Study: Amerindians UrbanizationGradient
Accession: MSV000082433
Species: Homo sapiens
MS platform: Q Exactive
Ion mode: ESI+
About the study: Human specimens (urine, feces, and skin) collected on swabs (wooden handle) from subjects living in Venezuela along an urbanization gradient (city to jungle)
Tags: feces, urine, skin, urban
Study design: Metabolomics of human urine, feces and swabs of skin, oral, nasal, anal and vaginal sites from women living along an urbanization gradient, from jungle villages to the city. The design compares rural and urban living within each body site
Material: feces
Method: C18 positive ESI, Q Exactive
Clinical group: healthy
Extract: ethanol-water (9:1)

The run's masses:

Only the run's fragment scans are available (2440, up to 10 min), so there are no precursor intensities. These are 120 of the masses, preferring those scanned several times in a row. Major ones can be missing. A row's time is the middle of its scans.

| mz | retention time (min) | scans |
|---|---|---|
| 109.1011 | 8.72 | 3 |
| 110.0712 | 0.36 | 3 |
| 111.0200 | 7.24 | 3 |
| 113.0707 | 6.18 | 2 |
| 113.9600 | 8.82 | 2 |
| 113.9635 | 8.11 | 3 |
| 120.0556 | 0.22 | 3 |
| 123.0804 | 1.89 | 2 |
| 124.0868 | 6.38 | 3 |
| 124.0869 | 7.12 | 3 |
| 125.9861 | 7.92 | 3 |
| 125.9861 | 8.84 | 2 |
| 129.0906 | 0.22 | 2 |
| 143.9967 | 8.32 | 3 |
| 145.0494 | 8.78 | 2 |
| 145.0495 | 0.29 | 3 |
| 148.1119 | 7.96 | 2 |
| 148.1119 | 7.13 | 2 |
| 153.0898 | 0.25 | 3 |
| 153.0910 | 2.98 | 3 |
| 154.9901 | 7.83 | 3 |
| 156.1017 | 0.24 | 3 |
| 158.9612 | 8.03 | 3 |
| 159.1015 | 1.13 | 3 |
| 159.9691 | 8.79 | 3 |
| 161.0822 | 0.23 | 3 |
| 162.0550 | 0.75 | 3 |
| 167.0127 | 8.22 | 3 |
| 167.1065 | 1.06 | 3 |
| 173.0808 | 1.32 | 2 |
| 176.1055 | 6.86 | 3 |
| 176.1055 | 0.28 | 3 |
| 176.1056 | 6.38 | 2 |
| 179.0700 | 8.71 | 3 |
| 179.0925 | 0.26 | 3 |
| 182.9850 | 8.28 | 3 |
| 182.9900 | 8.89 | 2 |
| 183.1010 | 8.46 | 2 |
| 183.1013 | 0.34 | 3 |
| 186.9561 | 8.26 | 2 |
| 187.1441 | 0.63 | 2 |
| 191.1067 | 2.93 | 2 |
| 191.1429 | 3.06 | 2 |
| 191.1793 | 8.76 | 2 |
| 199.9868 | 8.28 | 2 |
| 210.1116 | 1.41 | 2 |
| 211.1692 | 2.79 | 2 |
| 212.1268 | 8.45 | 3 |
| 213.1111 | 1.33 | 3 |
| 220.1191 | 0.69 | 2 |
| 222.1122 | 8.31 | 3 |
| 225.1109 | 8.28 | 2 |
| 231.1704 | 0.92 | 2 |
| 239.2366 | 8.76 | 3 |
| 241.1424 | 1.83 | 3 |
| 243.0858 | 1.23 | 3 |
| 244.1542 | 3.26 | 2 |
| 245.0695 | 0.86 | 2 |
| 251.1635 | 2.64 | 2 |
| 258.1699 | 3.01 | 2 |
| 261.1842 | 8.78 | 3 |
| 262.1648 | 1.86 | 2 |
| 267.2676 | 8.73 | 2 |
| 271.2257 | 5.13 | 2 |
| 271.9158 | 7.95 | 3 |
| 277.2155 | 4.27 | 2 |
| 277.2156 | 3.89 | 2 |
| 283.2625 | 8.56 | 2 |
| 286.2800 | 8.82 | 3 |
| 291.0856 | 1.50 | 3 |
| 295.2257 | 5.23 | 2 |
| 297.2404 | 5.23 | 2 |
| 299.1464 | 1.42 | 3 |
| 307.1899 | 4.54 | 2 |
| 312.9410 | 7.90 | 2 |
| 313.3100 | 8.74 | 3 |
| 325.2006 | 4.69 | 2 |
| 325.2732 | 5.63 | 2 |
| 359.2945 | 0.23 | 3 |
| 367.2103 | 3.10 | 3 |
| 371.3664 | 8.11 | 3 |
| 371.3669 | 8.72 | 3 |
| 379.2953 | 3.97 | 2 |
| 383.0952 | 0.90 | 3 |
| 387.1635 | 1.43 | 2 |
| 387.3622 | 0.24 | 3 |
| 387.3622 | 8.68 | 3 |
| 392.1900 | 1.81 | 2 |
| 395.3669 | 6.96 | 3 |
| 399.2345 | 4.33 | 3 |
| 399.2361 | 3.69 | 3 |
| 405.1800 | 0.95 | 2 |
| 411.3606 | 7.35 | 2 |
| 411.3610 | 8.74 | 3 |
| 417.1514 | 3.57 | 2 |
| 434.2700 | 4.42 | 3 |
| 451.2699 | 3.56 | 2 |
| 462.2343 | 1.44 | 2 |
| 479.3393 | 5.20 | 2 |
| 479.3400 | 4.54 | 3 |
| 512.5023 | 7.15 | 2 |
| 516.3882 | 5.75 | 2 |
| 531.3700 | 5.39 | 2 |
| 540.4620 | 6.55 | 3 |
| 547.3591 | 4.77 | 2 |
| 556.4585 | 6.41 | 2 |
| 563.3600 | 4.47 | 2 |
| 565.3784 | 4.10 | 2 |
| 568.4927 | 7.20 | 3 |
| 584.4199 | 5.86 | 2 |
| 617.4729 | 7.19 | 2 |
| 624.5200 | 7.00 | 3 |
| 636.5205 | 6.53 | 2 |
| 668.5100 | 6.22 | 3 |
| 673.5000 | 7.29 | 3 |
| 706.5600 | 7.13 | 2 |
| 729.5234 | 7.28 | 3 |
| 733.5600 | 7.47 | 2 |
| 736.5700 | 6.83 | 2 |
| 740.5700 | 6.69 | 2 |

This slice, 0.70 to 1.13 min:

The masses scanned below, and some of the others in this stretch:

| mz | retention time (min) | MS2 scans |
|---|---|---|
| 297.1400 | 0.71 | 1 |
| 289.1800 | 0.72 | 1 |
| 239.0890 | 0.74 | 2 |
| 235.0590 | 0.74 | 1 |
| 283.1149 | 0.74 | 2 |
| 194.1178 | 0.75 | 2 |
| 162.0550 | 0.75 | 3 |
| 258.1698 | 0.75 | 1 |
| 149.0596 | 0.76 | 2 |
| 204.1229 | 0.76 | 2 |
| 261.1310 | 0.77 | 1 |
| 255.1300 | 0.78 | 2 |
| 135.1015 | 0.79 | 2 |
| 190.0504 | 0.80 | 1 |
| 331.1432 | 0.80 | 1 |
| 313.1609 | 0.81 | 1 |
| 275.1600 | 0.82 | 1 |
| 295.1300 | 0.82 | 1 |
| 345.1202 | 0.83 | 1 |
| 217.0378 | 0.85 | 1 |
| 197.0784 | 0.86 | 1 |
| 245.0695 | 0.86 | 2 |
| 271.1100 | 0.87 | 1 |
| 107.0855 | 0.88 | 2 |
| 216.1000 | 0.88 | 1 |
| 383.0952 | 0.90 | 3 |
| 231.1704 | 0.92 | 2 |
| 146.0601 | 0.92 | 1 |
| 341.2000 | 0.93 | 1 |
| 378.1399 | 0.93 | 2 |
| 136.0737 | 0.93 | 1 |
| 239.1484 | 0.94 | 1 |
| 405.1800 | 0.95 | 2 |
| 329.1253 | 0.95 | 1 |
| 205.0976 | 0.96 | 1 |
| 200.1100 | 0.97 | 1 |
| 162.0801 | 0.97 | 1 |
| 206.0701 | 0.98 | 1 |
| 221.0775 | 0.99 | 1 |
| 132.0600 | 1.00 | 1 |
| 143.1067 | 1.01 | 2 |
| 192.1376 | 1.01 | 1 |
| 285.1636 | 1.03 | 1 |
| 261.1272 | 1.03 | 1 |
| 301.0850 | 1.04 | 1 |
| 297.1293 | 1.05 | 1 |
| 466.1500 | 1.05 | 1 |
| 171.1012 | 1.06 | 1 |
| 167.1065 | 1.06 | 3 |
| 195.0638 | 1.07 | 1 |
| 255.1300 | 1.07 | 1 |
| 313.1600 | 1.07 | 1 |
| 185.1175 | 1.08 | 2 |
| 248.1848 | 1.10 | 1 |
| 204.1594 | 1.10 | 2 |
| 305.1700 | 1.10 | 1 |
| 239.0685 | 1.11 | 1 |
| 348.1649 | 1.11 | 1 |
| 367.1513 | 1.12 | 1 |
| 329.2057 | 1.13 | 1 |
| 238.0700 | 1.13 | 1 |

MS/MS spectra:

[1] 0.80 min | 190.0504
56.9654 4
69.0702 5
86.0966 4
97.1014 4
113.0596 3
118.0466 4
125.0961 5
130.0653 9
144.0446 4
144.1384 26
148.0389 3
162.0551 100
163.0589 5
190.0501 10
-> Ion C10H8NO3+, likely [M+H]+ of C10H7NO3; structure open. This scan alone may not settle the call.
Peak assignments:
190.0501 = precursor
162.0551 = C9H8NO2+

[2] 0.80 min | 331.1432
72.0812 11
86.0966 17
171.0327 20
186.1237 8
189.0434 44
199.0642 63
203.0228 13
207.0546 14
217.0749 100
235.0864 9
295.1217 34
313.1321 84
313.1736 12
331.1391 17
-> Likely metal adduct ion.

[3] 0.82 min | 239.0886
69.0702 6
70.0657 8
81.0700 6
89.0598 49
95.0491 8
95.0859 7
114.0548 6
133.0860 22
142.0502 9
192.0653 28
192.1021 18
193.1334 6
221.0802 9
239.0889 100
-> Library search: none. No confident formula. Low-mass fragments fit 114.0548 C5H8NO2+, 95.0859 C7H11+, 95.0491 C6H7O+, 89.0598 C4H9O2+, 81.0700 C6H9+, 69.0702 C5H9+.

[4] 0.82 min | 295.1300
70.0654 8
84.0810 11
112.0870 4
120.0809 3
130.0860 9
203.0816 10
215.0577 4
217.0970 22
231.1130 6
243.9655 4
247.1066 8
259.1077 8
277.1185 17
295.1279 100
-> Best ion formula, uncertain: C14H19N2O5+.
Peak assignments:
295.1279 = precursor
277.1185 = C14H17N2O4+
259.1077 = C14H15N2O3+
247.1066 = C13H15N2O3+
231.1130 = C13H15N2O2+
217.0970 = C12H13N2O2+
215.0577 = C12H9NO3+•
203.0816 = C11H11N2O2+
130.0860 = C6H12NO2+
120.0809 = C8H10N+
84.0810 = C5H10N+
70.0654 = C4H8N+

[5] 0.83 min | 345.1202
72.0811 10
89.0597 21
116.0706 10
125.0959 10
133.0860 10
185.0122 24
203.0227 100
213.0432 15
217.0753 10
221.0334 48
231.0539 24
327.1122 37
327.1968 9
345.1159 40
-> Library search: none. No confident formula. Low-mass fragments fit 116.0706 C5H10NO2+, 89.0597 C4H9O2+, 72.0811 C4H10N+.

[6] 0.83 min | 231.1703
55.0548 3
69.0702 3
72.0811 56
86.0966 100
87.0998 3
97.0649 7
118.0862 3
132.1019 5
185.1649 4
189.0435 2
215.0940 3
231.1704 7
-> Tentatively ValylIsoleucine, CCC(C)C(NC(=O)C(N)C(C)C)C(=O)O or a related isomer (C11H22N2O3, [M+H]+). Class: Carboxylic acids and derivatives.
Peak assignments:
231.1704 = precursor
185.1649 = C10H21N2O+
132.1019 = C6H14NO2+
97.0649 = C6H9O+
86.0966 = C5H12N+
72.0811 = C4H10N+

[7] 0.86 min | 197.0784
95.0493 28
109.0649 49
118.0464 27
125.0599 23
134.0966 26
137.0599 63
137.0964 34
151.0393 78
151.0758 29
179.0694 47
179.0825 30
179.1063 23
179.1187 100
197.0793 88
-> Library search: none. No confident formula. Low-mass fragments fit 125.0599 C7H9O2+.

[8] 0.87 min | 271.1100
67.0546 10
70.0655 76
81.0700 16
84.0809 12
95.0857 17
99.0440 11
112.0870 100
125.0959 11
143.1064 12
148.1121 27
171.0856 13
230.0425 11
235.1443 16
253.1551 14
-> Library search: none. No confident formula. Low-mass fragments fit 148.1121 C10H14N+, 95.0857 C7H11+, 84.0809 C5H10N+, 81.0700 C6H9+, 70.0655 C4H8N+, 67.0546 C5H7+.

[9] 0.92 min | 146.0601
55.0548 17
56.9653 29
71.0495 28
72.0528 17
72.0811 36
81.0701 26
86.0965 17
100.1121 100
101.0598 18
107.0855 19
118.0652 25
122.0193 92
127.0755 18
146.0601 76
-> Best ion formula, uncertain: C9H8NO+. Much of the strong signal is not assigned to this ion.

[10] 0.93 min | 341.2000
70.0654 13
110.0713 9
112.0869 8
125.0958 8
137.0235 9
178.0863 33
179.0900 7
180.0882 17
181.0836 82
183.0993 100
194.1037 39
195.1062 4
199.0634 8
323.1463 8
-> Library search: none. No confident formula. Low-mass fragments fit 112.0869 C5H10N3+, 110.0713 C5H8N3+, 70.0654 C4H8N+.

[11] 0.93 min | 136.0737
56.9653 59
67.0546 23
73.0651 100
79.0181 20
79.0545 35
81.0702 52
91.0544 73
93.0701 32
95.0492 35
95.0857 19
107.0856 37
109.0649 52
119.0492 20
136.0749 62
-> Best ion formula, uncertain: C6H11NNaO+. This ion alone may not settle the call.

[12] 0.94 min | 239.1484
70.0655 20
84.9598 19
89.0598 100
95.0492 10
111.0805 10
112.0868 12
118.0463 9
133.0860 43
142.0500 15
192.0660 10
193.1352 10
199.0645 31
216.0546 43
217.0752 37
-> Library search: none. No confident formula. Low-mass fragments fit 112.0868 C5H10N3+, 111.0805 C7H11O+, 95.0492 C6H7O+, 89.0598 C4H9O2+, 70.0655 C4H8N+.

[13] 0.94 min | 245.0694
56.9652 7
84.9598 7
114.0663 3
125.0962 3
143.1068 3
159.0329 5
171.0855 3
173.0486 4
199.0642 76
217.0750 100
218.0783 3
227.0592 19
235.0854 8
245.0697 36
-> Likely metal adduct ion.

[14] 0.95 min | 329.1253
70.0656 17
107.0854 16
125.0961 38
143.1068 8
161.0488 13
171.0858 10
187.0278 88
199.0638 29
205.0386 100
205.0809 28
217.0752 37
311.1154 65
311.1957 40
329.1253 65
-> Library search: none. No confident formula. Losses from the precursor: H2O to 311.1154. Low-mass fragments fit 143.1068 C8H15O2+, 107.0854 C8H11+, 70.0656 C4H8N+.

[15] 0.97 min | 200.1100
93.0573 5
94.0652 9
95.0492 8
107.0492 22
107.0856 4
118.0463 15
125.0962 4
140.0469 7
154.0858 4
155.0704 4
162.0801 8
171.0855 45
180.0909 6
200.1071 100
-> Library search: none. No confident formula. Low-mass fragments fit 107.0856 C8H11+, 95.0492 C6H7O+, 94.0652 C6H8N+.

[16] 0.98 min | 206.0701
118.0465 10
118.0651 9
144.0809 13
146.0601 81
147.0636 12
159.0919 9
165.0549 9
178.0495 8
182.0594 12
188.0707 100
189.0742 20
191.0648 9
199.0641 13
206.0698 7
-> Probably not a sample metabolite as such: calcium adduct ion, CaC6H16NO4+.

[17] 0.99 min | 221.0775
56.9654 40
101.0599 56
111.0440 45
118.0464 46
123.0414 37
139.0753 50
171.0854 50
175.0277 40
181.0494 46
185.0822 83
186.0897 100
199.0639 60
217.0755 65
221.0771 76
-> Best ion formula, uncertain: C10H14NaO4+. This ion alone may not settle the call.
Peak assignments:
221.0771 = precursor
139.0753 = C8H11O2+
123.0414 = C5H8NaO2+
111.0440 = C6H7O2+
101.0599 = C5H9O2+

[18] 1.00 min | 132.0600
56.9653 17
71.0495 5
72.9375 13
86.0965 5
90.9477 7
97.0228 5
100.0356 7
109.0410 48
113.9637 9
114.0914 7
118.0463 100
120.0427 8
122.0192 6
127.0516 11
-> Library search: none. No confident formula.

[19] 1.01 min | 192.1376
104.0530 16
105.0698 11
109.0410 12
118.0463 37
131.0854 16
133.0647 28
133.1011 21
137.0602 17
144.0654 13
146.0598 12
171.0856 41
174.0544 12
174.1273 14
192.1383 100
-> Best ion formula, uncertain: C12H18NO+.
Peak assignments:
192.1383 = precursor
174.1273 = C12H16N+
133.0647 = C9H9O+
131.0854 = C10H11+
105.0698 = C8H9+

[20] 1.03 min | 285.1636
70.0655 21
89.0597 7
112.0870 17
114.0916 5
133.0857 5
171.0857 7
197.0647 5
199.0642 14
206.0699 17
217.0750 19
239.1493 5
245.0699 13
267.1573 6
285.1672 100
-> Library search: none. No confident formula. Low-mass fragments fit 114.0916 C6H12NO+, 112.0870 C5H10N3+, 89.0597 C4H9O2+, 70.0655 C4H8N+.

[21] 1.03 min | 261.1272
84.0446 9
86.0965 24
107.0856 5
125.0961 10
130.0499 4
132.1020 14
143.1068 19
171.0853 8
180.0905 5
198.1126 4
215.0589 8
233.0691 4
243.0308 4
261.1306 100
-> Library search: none. No confident formula. Low-mass fragments fit 143.1068 C8H15O2+, 132.1020 C6H14NO2+, 130.0499 C5H8NO3+, 107.0856 C8H11+, 86.0965 C5H12N+, 84.0446 C4H6NO+.

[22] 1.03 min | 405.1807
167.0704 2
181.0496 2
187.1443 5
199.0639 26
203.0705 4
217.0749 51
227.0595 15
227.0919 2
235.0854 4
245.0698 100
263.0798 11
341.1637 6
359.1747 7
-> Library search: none. Ranked ion formulas (unconfirmed): C16H29N4O6S+, score 0.19; C21H26FN2O5+, score 0.09.

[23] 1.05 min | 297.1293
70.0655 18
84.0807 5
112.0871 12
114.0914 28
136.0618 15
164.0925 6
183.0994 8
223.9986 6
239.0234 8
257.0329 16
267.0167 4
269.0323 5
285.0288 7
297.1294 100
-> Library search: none. No confident formula. Low-mass fragments fit 136.0618 C5H6N5+, 112.0871 C5H10N3+, 84.0807 C5H10N+, 70.0655 C4H8N+.

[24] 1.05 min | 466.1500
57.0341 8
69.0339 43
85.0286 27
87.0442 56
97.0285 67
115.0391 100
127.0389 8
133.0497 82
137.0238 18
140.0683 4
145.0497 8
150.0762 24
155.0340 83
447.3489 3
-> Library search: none. Ranked ion formulas (unconfirmed): C25H24NO8+, score 0.67. If C25H24NO8+: peaks explained: 155.0340 C7H7O4+, 150.0762 C5H12NO4+, 145.0497 C6H9O4+, 137.0238 C7H5O3+, 133.0497 C5H9O4+, 127.0389 C6H7O3+, 115.0391 C5H7O3+, 97.0285 C5H5O2+, 87.0442 C4H7O2+, 85.0286 C4H5O2+, 69.0339 C4H5O+, 57.0341 C3H5O+.

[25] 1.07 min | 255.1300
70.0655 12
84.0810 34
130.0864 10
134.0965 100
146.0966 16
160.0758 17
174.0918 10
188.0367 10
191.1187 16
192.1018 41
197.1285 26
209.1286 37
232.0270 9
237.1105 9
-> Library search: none. No confident formula. Low-mass fragments fit 130.0864 C6H12NO2+, 84.0810 C5H10N+, 70.0655 C4H8N+.

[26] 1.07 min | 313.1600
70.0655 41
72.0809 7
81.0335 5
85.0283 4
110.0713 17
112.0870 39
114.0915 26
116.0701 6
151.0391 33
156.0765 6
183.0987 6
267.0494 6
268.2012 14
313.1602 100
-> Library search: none. No confident formula. Low-mass fragments fit 156.0765 C6H10N3O2+, 116.0701 C5H10NO2+, 114.0915 C6H12NO+, 112.0870 C5H10N3+, 110.0713 C5H8N3+, 85.0283 C4H5O2+, 81.0335 C5H5O+, 72.0809 C4H10N+, 70.0655 C4H8N+.

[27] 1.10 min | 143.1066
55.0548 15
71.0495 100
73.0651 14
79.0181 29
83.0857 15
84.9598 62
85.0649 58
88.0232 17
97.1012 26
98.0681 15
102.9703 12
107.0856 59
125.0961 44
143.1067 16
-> Ion C8H15O2+, likely [M+H]+ of C8H14O2; structure open.
Peak assignments:
143.1067 = precursor
107.0856 = C8H11+
97.1012 = C7H13+
85.0649 = C5H9O+
83.0857 = C6H11+
73.0651 = C4H9O+
71.0495 = C4H7O+
55.0548 = C4H7+

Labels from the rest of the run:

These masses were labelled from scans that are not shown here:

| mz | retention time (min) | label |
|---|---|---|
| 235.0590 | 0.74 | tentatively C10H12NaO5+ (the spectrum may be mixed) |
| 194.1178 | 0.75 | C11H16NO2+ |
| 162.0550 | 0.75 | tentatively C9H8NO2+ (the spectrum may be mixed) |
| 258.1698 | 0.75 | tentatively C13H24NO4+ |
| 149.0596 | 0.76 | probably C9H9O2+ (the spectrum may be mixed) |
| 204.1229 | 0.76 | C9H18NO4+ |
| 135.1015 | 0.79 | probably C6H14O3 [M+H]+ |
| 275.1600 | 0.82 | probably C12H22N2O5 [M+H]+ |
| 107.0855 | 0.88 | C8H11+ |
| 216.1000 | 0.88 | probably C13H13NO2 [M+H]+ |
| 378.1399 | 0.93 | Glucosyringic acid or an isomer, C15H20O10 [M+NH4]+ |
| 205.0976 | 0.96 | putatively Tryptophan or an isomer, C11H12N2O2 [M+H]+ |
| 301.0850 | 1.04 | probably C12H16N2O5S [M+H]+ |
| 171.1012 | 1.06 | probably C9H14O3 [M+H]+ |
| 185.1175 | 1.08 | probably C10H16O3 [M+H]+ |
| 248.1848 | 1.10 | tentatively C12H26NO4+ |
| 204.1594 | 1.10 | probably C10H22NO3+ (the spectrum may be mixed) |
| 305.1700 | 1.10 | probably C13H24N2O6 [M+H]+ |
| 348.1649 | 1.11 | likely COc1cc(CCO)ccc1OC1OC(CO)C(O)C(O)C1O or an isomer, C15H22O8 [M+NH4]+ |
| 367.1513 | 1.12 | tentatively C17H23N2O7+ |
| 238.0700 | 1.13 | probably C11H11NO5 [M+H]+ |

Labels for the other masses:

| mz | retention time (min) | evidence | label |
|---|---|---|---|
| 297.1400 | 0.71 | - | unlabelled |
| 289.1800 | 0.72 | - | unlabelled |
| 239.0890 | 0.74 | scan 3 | unlabelled |
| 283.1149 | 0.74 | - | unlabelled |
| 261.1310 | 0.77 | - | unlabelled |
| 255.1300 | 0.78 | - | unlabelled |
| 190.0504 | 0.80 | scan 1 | probably C10H7NO3 [M+H]+ |
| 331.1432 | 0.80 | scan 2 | probably a metal adduct ion |
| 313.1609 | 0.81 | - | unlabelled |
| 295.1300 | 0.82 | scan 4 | tentatively C14H19N2O5+ |
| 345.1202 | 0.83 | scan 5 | unlabelled |
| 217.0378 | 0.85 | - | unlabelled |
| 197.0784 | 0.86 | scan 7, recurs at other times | unlabelled (perhaps background, or a peak's tail) |
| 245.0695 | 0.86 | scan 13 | probably a metal adduct ion |
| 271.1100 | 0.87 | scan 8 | unlabelled |
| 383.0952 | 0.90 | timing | probably [M+Na]+ of the molecule that gives 378.1399 (Glucosyringic acid or an isomer) |
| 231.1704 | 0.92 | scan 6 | tentatively ValylIsoleucine or an isomer, C11H22N2O3 [M+H]+ |
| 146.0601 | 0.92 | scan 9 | tentatively C9H8NO+ (the spectrum may be mixed) |
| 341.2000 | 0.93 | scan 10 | unlabelled |
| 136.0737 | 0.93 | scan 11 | tentatively C6H11NNaO+ |
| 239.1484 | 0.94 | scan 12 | unlabelled |
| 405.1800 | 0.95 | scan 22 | unlabelled |
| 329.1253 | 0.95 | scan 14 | unlabelled |
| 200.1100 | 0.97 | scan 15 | unlabelled |
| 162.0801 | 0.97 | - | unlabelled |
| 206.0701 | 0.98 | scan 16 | probably a calcium adduct ion |
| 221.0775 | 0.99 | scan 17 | tentatively C10H14NaO4+ |
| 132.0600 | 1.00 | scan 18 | unlabelled |
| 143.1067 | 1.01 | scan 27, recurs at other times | probably C8H14O2 [M+H]+ (perhaps background, or a peak's tail) |
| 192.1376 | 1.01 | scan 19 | tentatively C12H18NO+ |
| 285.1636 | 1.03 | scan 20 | unlabelled |
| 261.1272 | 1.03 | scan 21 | unlabelled |
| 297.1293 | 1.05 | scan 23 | unlabelled |
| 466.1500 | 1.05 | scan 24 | unlabelled |
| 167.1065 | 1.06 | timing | probably [M+H-H2O]+ of the molecule that gives 185.1175 (C10H16O3) |
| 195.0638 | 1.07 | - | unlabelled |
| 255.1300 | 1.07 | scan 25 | unlabelled |
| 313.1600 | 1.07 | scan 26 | unlabelled |
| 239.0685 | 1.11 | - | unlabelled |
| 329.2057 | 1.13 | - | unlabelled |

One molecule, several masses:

- At 0.93 min, 2 masses probably come from one molecule, Glucosyringic acid or an isomer (C15H20O10): 378.1399 [M+NH4]+ and 383.0952 [M+Na]+.
- At 1.08 min, 2 masses probably come from one molecule, C10H16O3: 185.1175 [M+H]+ and 167.1065 [M+H-H2O]+.